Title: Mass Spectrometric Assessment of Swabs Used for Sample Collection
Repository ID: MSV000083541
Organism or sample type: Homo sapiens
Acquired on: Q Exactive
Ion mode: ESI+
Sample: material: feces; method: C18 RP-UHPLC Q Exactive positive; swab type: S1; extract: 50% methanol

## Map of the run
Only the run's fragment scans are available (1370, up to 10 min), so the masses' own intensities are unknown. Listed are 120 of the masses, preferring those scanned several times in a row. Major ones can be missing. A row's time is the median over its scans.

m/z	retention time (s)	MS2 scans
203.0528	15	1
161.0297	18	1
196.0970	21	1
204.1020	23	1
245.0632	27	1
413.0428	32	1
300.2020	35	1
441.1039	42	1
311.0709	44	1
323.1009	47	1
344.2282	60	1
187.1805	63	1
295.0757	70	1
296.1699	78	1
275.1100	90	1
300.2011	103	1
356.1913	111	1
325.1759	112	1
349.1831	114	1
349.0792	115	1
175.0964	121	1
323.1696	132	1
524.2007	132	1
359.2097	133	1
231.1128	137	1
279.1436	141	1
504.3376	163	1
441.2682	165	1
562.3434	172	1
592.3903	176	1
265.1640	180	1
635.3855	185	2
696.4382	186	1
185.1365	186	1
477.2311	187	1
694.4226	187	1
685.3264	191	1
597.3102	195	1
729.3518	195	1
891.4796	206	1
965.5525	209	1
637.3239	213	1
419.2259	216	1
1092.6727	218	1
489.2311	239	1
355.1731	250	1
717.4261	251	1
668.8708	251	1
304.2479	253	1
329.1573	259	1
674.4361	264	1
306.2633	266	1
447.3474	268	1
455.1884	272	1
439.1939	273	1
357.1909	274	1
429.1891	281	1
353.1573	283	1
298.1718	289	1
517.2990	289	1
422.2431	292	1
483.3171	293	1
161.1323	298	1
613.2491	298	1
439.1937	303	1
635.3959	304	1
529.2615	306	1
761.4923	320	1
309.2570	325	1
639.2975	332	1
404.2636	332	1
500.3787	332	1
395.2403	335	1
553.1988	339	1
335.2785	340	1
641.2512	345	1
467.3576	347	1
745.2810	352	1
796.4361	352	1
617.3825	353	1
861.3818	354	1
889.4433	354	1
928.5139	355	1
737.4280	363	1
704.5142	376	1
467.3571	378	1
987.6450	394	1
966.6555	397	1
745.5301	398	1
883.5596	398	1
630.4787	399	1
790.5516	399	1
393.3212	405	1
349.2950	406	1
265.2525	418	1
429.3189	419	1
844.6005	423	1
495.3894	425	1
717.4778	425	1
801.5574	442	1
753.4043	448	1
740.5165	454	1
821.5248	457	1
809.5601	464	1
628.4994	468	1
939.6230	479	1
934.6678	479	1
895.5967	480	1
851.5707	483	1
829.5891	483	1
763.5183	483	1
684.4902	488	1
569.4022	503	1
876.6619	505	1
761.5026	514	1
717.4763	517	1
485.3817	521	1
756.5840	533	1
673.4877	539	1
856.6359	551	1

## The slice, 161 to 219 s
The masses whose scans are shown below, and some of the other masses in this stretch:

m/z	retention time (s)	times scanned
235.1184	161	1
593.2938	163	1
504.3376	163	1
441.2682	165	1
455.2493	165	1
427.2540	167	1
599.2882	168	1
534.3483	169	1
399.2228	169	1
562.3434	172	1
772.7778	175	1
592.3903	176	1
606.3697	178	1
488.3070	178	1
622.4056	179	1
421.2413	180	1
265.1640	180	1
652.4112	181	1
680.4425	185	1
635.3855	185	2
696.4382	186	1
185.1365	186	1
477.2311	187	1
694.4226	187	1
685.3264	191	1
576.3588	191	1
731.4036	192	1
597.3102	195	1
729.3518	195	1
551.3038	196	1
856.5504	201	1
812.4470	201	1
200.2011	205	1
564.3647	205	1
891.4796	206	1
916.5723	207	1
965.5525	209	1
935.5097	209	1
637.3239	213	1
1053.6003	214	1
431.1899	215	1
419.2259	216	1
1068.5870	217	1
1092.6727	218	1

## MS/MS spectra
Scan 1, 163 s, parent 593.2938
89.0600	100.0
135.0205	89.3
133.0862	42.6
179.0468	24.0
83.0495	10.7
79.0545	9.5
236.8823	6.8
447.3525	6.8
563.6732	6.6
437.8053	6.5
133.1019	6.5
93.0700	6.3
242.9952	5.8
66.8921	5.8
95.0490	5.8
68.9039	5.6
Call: Tentative formulas, best first: C29H46NaO11+ 0.54. The first would be C29H46O11 as [M+Na]+. Assuming C29H46NaO11+: peaks explained: 179.0468 C11H8NaO+, 95.0490 C6H7O+, 93.0700 C7H9+, 89.0600 C4H9O2+, 83.0495 C5H7O+, 79.0545 C6H7+.

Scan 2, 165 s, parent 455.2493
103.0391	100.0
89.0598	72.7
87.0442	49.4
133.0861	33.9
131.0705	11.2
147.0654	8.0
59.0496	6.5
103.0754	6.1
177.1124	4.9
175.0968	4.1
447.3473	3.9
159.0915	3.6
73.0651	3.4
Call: Ion formula C20H39O11+; adduct and structure open.
Candidates for C20H38O11 [M+H]+, with the chance of each: O=C1COCCOCCOCCOCCOCCOCCOCCOCCOCCO1 (in silico) 13%; COC(=O)CCOCCOCCOCCOCCOCCOCCOCCC(=O)OC 9%; not listed 78%
Fragment ions: m/z 59.0496 C3H7O+; m/z 87.0442 C4H7O2+; m/z 89.0598 C4H9O2+; m/z 103.0391 C4H7O3+; m/z 103.0754 C5H11O2+; m/z 131.0705 C6H11O3+; m/z 147.0654 C6H11O4+; m/z 175.0968 C8H15O4+

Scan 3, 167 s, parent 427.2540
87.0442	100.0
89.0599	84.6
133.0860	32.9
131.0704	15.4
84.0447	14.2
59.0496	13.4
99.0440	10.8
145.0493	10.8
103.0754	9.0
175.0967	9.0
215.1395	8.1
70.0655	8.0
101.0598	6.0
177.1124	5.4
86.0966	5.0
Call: C19H39O10+; most likely C19H38O10 as [M+H]+. No structure assigned.
Candidates for C19H38O10 [M+H]+, with the chance of each: COCCOCCOCCOCCOCCOCCOCCOCCC(=O)OC 30%; CCOC(=O)CCOCCOCCOCCOCCOCCOCCOCCO 3%; not listed 67%
Fragment ions: m/z 59.0496 C3H7O+; m/z 87.0442 C4H7O2+; m/z 89.0599 C4H9O2+; m/z 99.0440 C5H7O2+; m/z 101.0598 C5H9O2+; m/z 103.0754 C5H11O2+; m/z 131.0704 C6H11O3+; m/z 145.0493 C6H9O4+; m/z 175.0967 C8H15O4+

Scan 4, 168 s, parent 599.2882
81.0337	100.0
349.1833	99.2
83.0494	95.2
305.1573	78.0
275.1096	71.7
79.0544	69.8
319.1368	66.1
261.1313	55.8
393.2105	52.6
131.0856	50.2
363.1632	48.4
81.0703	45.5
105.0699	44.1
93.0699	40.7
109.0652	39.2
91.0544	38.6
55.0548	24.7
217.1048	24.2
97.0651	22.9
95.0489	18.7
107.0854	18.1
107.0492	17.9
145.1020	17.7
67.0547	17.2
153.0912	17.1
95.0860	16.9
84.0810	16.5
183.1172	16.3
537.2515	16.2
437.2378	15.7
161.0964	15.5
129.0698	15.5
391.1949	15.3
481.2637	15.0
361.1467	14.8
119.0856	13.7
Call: Neutral losses: C6H10O5 to 437.2378. Small ions: 145.1020 C11H13+, 131.0856 C10H11+, 129.0698 C10H9+, 119.0856 C9H11+, 109.0652 C7H9O+, 107.0854 C8H11+, 107.0492 C7H7O+, 105.0699 C8H9+, 97.0651 C6H9O+, 95.0860 C7H11+, 95.0489 C6H7O+, 93.0699 C7H9+, 91.0544 C7H7+, 84.0810 C5H10N+, 83.0494 C5H7O+, 81.0703 C6H9+, 81.0337 C5H5O+, 79.0544 C6H7+, 67.0547 C5H7+, 55.0548 C4H7+. Commonly read as 91.0544 (benzyl or tropylium), 84.0810 (lysine or pipecolate immonium), though other structures fit.

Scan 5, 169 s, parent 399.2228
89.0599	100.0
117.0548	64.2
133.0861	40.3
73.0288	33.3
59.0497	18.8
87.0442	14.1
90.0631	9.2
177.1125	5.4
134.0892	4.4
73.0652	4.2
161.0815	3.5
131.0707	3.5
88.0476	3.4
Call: Tentatively COC(=O)COCCOCCOCCOCCOCCOCCOCCO (C17H34O10, [M+H]+).
Candidates for C17H34O10 [M+H]+, with the chance of each: COC(=O)COCCOCCOCCOCCOCCOCCOCCO 57%; O=C(O)CCOCCOCCOCCOCCOCCOCCOCCO 5%; not listed 38%
Fragment ions: m/z 59.0497 C3H7O+; m/z 73.0288 C3H5O2+; m/z 73.0652 C4H9O+; m/z 87.0442 C4H7O2+; m/z 89.0599 C4H9O2+; m/z 117.0548 C5H9O3+

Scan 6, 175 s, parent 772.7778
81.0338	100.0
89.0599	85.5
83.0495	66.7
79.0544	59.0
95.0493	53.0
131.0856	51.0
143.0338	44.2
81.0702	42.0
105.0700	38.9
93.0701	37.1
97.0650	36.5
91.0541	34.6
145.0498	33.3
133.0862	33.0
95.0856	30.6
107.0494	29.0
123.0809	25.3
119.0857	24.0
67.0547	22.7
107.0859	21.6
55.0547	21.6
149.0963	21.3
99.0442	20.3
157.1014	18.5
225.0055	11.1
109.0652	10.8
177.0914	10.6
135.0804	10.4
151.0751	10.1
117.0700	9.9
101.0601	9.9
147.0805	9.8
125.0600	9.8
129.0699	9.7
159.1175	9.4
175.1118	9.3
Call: Small ions: 159.1175 C12H15+, 157.1014 C12H13+, 149.0963 C10H13O+, 145.0498 C6H9O4+, 135.0804 C9H11O+, 131.0856 C10H11+, 129.0699 C10H9+, 125.0600 C7H9O2+, 123.0809 C8H11O+, 119.0857 C9H11+, 117.0700 C9H9+, 109.0652 C7H9O+, 107.0859 C8H11+, 107.0494 C7H7O+, 105.0700 C8H9+, 101.0601 C5H9O2+, 99.0442 C5H7O2+, 97.0650 C6H9O+, 95.0856 C7H11+, 95.0493 C6H7O+, 93.0701 C7H9+, 91.0541 C7H7+, 89.0599 C4H9O2+, 83.0495 C5H7O+, 81.0702 C6H9+, 81.0338 C5H5O+, 79.0544 C6H7+, 67.0547 C5H7+, 55.0547 C4H7+. Commonly read as 91.0541 (benzyl or tropylium), 89.0599 (polyethylene glycol unit), though other structures fit.

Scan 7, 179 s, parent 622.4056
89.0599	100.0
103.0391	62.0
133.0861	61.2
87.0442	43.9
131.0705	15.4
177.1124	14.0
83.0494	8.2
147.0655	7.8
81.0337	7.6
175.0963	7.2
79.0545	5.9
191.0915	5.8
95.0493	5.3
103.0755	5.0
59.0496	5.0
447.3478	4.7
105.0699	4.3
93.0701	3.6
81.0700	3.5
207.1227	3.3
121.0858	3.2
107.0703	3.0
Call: Small ions: 147.0655 C6H11O4+, 131.0705 C6H11O3+, 103.0755 C5H11O2+, 103.0391 C4H7O3+, 95.0493 C6H7O+, 89.0599 C4H9O2+, 87.0442 C4H7O2+, 83.0494 C5H7O+, 81.0337 C5H5O+, 79.0545 C6H7+. Commonly read as 89.0599 (polyethylene glycol unit), though other structures fit.

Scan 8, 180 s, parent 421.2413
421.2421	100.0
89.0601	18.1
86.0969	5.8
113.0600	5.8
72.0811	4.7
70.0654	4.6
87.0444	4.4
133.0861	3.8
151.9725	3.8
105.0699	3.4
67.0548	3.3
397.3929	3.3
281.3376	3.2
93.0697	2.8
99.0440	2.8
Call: Small ions: 113.0600 C6H9O2+, 105.0699 C8H9+, 99.0440 C5H7O2+, 93.0697 C7H9+, 89.0601 C4H9O2+, 87.0444 C4H7O2+, 86.0969 C5H12N+, 72.0811 C4H10N+, 70.0654 C4H8N+, 67.0548 C5H7+. Commonly read as 89.0601 (polyethylene glycol unit), 86.0969 (leucine or isoleucine immonium), 70.0654 (proline immonium), though other structures fit.

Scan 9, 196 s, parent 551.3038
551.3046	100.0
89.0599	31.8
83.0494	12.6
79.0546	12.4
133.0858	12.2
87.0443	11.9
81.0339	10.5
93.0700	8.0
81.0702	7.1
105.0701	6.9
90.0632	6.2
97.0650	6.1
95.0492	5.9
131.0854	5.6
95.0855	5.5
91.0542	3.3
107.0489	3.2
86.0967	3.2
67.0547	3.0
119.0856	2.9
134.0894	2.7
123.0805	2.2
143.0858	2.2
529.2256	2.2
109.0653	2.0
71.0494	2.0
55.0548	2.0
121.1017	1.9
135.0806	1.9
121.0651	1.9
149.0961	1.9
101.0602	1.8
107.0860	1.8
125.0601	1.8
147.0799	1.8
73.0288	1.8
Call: Small ions: 149.0961 C10H13O+, 143.0858 C11H11+, 135.0806 C9H11O+, 131.0854 C10H11+, 125.0601 C7H9O2+, 123.0805 C8H11O+, 121.1017 C9H13+, 121.0651 C8H9O+, 119.0856 C9H11+, 109.0653 C7H9O+, 107.0860 C8H11+, 105.0701 C8H9+, 101.0602 C5H9O2+, 97.0650 C6H9O+, 95.0855 C7H11+, 95.0492 C6H7O+, 93.0700 C7H9+, 91.0542 C7H7+, 89.0599 C4H9O2+, 87.0443 C4H7O2+, 86.0967 C5H12N+, 83.0494 C5H7O+, 81.0702 C6H9+, 81.0339 C5H5O+, 79.0546 C6H7+, 73.0288 C3H5O2+, 71.0494 C4H7O+, 67.0547 C5H7+, 55.0548 C4H7+. Commonly read as 89.0599 (polyethylene glycol unit), though other structures fit.

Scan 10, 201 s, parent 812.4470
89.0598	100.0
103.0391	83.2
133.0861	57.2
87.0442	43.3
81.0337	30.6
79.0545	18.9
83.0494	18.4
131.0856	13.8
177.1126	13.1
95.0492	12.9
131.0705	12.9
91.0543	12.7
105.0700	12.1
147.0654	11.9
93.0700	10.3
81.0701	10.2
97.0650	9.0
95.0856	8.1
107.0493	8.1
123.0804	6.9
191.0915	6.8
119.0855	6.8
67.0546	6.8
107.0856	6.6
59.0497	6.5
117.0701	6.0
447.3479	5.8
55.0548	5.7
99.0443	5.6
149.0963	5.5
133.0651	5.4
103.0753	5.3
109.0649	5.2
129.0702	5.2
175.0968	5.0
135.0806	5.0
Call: Small ions: 149.0963 C10H13O+, 147.0654 C6H11O4+, 131.0856 C10H11+, 131.0705 C6H11O3+, 129.0702 C10H9+, 123.0804 C8H11O+, 119.0855 C9H11+, 117.0701 C9H9+, 109.0649 C7H9O+, 107.0856 C8H11+, 107.0493 C7H7O+, 105.0700 C8H9+, 103.0753 C5H11O2+, 103.0391 C4H7O3+, 99.0443 C5H7O2+, 97.0650 C6H9O+, 95.0856 C7H11+, 95.0492 C6H7O+, 93.0700 C7H9+, 91.0543 C7H7+, 89.0598 C4H9O2+, 87.0442 C4H7O2+, 83.0494 C5H7O+, 81.0701 C6H9+, 81.0337 C5H5O+, 79.0545 C6H7+, 67.0546 C5H7+, 59.0497 C3H7O+, 55.0548 C4H7+. Commonly read as 89.0598 (polyethylene glycol unit), though other structures fit.

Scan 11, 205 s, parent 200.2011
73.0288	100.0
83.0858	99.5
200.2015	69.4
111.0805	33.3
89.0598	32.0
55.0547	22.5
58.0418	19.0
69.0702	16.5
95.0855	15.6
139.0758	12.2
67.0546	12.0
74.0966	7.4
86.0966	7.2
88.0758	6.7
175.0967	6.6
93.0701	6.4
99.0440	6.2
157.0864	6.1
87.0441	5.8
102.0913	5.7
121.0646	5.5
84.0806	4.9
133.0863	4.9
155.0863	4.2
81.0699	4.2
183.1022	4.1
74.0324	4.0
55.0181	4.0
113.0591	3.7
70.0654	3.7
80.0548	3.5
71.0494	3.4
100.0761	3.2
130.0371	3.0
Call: Ion formula probably C12H26NO+.
Fragment ions: m/z 55.0181 C3H3O+; m/z 55.0547 C4H7+; m/z 67.0546 C5H7+; m/z 69.0702 C5H9+; m/z 74.0966 C4H12N+; m/z 81.0699 C6H9+; m/z 83.0858 C6H11+; m/z 84.0806 C5H10N+; m/z 86.0966 C5H12N+; m/z 88.0758 C4H10NO+; m/z 93.0701 C7H9+; m/z 95.0855 C7H11+; m/z 102.0913 C5H12NO+ loss of C7H14; m/z 200.2015 precursor

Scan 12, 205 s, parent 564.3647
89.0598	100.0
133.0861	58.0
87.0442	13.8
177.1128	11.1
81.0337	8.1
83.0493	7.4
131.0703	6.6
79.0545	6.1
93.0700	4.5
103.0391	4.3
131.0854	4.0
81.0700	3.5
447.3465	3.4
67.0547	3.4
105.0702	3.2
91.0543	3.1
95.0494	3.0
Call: Small ions: 131.0703 C6H11O3+, 89.0598 C4H9O2+, 87.0442 C4H7O2+, 83.0493 C5H7O+, 81.0337 C5H5O+, 79.0545 C6H7+. Commonly read as 89.0598 (polyethylene glycol unit), though other structures fit. Tentative formulas, best first: C28H55NO8P+ 0.27.

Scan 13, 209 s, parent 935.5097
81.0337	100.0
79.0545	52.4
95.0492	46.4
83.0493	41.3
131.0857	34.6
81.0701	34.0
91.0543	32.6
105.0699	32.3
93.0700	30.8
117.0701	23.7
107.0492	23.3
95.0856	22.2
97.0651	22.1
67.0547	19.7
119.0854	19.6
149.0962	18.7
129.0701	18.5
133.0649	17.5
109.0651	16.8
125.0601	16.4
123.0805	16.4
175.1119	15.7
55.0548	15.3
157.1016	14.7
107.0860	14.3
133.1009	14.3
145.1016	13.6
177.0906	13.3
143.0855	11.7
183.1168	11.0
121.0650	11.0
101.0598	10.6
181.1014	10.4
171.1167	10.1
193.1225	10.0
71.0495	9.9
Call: Small ions: 171.1167 C13H15+, 157.1016 C12H13+, 149.0962 C10H13O+, 145.1016 C11H13+, 143.0855 C11H11+, 131.0857 C10H11+, 129.0701 C10H9+, 125.0601 C7H9O2+, 123.0805 C8H11O+, 121.0650 C8H9O+, 119.0854 C9H11+, 117.0701 C9H9+, 109.0651 C7H9O+, 107.0860 C8H11+, 107.0492 C7H7O+, 105.0699 C8H9+, 101.0598 C5H9O2+, 97.0651 C6H9O+, 95.0856 C7H11+, 95.0492 C6H7O+, 93.0700 C7H9+, 91.0543 C7H7+, 83.0493 C5H7O+, 81.0701 C6H9+, 81.0337 C5H5O+, 79.0545 C6H7+, 71.0495 C4H7O+, 67.0547 C5H7+, 55.0548 C4H7+. Commonly read as 91.0543 (benzyl or tropylium), though other structures fit.

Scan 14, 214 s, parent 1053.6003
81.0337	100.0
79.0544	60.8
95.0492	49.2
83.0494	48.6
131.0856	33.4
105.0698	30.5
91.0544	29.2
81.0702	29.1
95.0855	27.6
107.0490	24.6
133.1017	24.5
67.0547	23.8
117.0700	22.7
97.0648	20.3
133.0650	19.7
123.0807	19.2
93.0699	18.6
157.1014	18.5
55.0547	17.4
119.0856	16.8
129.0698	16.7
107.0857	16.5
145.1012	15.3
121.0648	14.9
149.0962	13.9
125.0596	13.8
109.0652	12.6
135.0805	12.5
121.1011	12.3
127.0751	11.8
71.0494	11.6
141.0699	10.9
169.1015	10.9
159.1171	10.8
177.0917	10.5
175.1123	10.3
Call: Tentatively O=C(CCCCCCC(=O)OCCOCCOCCOCCO)OCCOCCOCCOCCO (C24H46O12, [2M+H]+). Another ion of the same compound would help confirm this.
Fragment ions: m/z 55.0547 C4H7+; m/z 67.0547 C5H7+; m/z 71.0494 C4H7O+; m/z 79.0544 C6H7+; m/z 81.0337 C5H5O+; m/z 81.0702 C6H9+; m/z 83.0494 C5H7O+; m/z 91.0544 C7H7+; m/z 93.0699 C7H9+; m/z 95.0492 C6H7O+; m/z 95.0855 C7H11+; m/z 97.0648 C6H9O+; m/z 105.0698 C8H9+; m/z 107.0490 C7H7O+; m/z 107.0857 C8H11+; m/z 109.0652 C7H9O+; m/z 117.0700 C9H9+; m/z 119.0856 C9H11+; m/z 121.0648 C8H9O+; m/z 121.1011 C9H13+; m/z 123.0807 C8H11O+; m/z 125.0596 C7H9O2+; m/z 127.0751 C7H11O2+; m/z 129.0698 C10H9+; m/z 131.0856 C10H11+; m/z 133.0650 C9H9O+; m/z 135.0805 C9H11O+; m/z 141.0699 C11H9+; m/z 145.1012 C11H13+; m/z 149.0962 C10H13O+; m/z 157.1014 C12H13+; m/z 159.1171 C12H15+; m/z 169.1015 C13H13+; m/z 175.1123 C12H15O+; m/z 177.0917 C11H13O2+

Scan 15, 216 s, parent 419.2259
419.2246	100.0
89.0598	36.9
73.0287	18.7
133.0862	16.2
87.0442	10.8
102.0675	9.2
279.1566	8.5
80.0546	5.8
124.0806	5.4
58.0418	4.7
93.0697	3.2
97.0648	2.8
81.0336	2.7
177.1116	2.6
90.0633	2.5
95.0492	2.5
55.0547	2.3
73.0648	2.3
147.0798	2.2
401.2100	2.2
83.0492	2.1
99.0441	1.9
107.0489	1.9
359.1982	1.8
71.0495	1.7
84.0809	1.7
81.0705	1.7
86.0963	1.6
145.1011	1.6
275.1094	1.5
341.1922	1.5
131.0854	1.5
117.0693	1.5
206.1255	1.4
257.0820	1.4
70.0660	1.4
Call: Small ions: 107.0489 C7H7O+, 99.0441 C5H7O2+, 97.0648 C6H9O+, 95.0492 C6H7O+, 93.0697 C7H9+, 89.0598 C4H9O2+, 87.0442 C4H7O2+, 83.0492 C5H7O+, 81.0336 C5H5O+, 73.0648 C4H9O+, 73.0287 C3H5O2+, 55.0547 C4H7+. Commonly read as 89.0598 (polyethylene glycol unit), though other structures fit.

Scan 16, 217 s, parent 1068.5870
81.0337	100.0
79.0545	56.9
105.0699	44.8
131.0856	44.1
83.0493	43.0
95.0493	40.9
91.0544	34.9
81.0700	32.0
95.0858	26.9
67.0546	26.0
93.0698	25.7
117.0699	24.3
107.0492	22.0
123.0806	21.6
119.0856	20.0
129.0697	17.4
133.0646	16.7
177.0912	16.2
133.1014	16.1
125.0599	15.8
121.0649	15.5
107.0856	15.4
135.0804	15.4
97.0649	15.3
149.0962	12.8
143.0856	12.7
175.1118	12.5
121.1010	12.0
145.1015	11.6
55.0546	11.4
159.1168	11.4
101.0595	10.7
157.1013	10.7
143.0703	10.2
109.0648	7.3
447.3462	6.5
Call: Small ions: 159.1168 C12H15+, 157.1013 C12H13+, 149.0962 C10H13O+, 145.1015 C11H13+, 143.0856 C11H11+, 143.0703 C7H11O3+, 135.0804 C9H11O+, 131.0856 C10H11+, 129.0697 C10H9+, 125.0599 C7H9O2+, 123.0806 C8H11O+, 121.1010 C9H13+, 121.0649 C8H9O+, 119.0856 C9H11+, 117.0699 C9H9+, 109.0648 C7H9O+, 107.0856 C8H11+, 107.0492 C7H7O+, 105.0699 C8H9+, 97.0649 C6H9O+, 95.0858 C7H11+, 95.0493 C6H7O+, 93.0698 C7H9+, 91.0544 C7H7+, 83.0493 C5H7O+, 81.0700 C6H9+, 81.0337 C5H5O+, 79.0545 C6H7+, 67.0546 C5H7+, 55.0546 C4H7+. Commonly read as 91.0544 (benzyl or tropylium), though other structures fit.

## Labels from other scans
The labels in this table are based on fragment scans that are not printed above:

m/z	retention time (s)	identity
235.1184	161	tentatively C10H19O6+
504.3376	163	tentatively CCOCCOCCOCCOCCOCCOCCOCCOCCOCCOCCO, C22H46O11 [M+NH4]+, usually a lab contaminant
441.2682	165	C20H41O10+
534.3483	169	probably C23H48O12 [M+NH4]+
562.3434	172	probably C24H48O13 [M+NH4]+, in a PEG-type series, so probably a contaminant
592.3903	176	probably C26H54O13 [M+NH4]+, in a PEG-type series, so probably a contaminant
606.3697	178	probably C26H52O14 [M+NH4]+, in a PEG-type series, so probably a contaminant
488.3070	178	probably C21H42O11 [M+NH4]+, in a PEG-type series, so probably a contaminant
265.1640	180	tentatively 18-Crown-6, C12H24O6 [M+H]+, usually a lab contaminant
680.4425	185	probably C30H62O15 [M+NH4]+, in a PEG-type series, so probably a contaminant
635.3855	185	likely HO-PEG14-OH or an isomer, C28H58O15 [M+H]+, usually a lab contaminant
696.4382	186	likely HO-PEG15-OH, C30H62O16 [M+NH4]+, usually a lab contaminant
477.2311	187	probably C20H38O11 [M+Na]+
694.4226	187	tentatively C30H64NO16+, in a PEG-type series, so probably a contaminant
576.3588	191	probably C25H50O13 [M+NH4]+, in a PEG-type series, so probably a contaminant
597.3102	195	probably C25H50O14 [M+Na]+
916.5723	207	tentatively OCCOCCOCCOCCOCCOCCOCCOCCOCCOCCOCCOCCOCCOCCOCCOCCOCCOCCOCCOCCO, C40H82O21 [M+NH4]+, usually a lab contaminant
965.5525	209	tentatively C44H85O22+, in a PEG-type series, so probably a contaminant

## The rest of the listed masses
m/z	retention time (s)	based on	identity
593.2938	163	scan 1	unknown
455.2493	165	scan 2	C20H39O11+, in a PEG-type series, so probably a contaminant
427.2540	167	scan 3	probably C19H38O10 [M+H]+
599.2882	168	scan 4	unknown
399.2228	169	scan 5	tentatively COC(=O)COCCOCCOCCOCCOCCOCCOCCO, C17H34O10 [M+H]+, usually a lab contaminant
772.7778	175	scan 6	unknown
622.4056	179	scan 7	unknown
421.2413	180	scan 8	unknown
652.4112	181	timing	probably [M+NH4]+ of the molecule that gives 635.3855 (likely HO-PEG14-OH or an isomer), usually a lab contaminant
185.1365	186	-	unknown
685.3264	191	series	probably an ethoxylated polymer, in a series with steps of C2H4O
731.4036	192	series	probably an ethoxylated polymer, in a series with steps of C2H4O
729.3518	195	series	probably an ethoxylated polymer, in a series with steps of C2H4O
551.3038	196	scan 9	unknown
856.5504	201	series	probably an ethoxylated polymer, in a series with steps of C2H4O
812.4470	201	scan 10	unknown
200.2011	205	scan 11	tentatively C12H26NO+
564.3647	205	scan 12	unknown
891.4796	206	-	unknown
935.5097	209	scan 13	unknown
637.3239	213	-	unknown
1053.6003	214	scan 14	tentatively O=C(CCCCCCC(=O)OCCOCCOCCOCCO)OCCOCCOCCOCCO, C24H46O12 [2M+H]+, usually a lab contaminant
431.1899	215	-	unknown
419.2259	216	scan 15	unknown
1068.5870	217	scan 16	unknown
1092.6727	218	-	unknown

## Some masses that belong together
- At 185 s, 2 masses probably come from one molecule, likely HO-PEG14-OH or an isomer (C28H58O15), usually a lab contaminant: 635.3855 [M+H]+ and 652.4112 [M+NH4]+.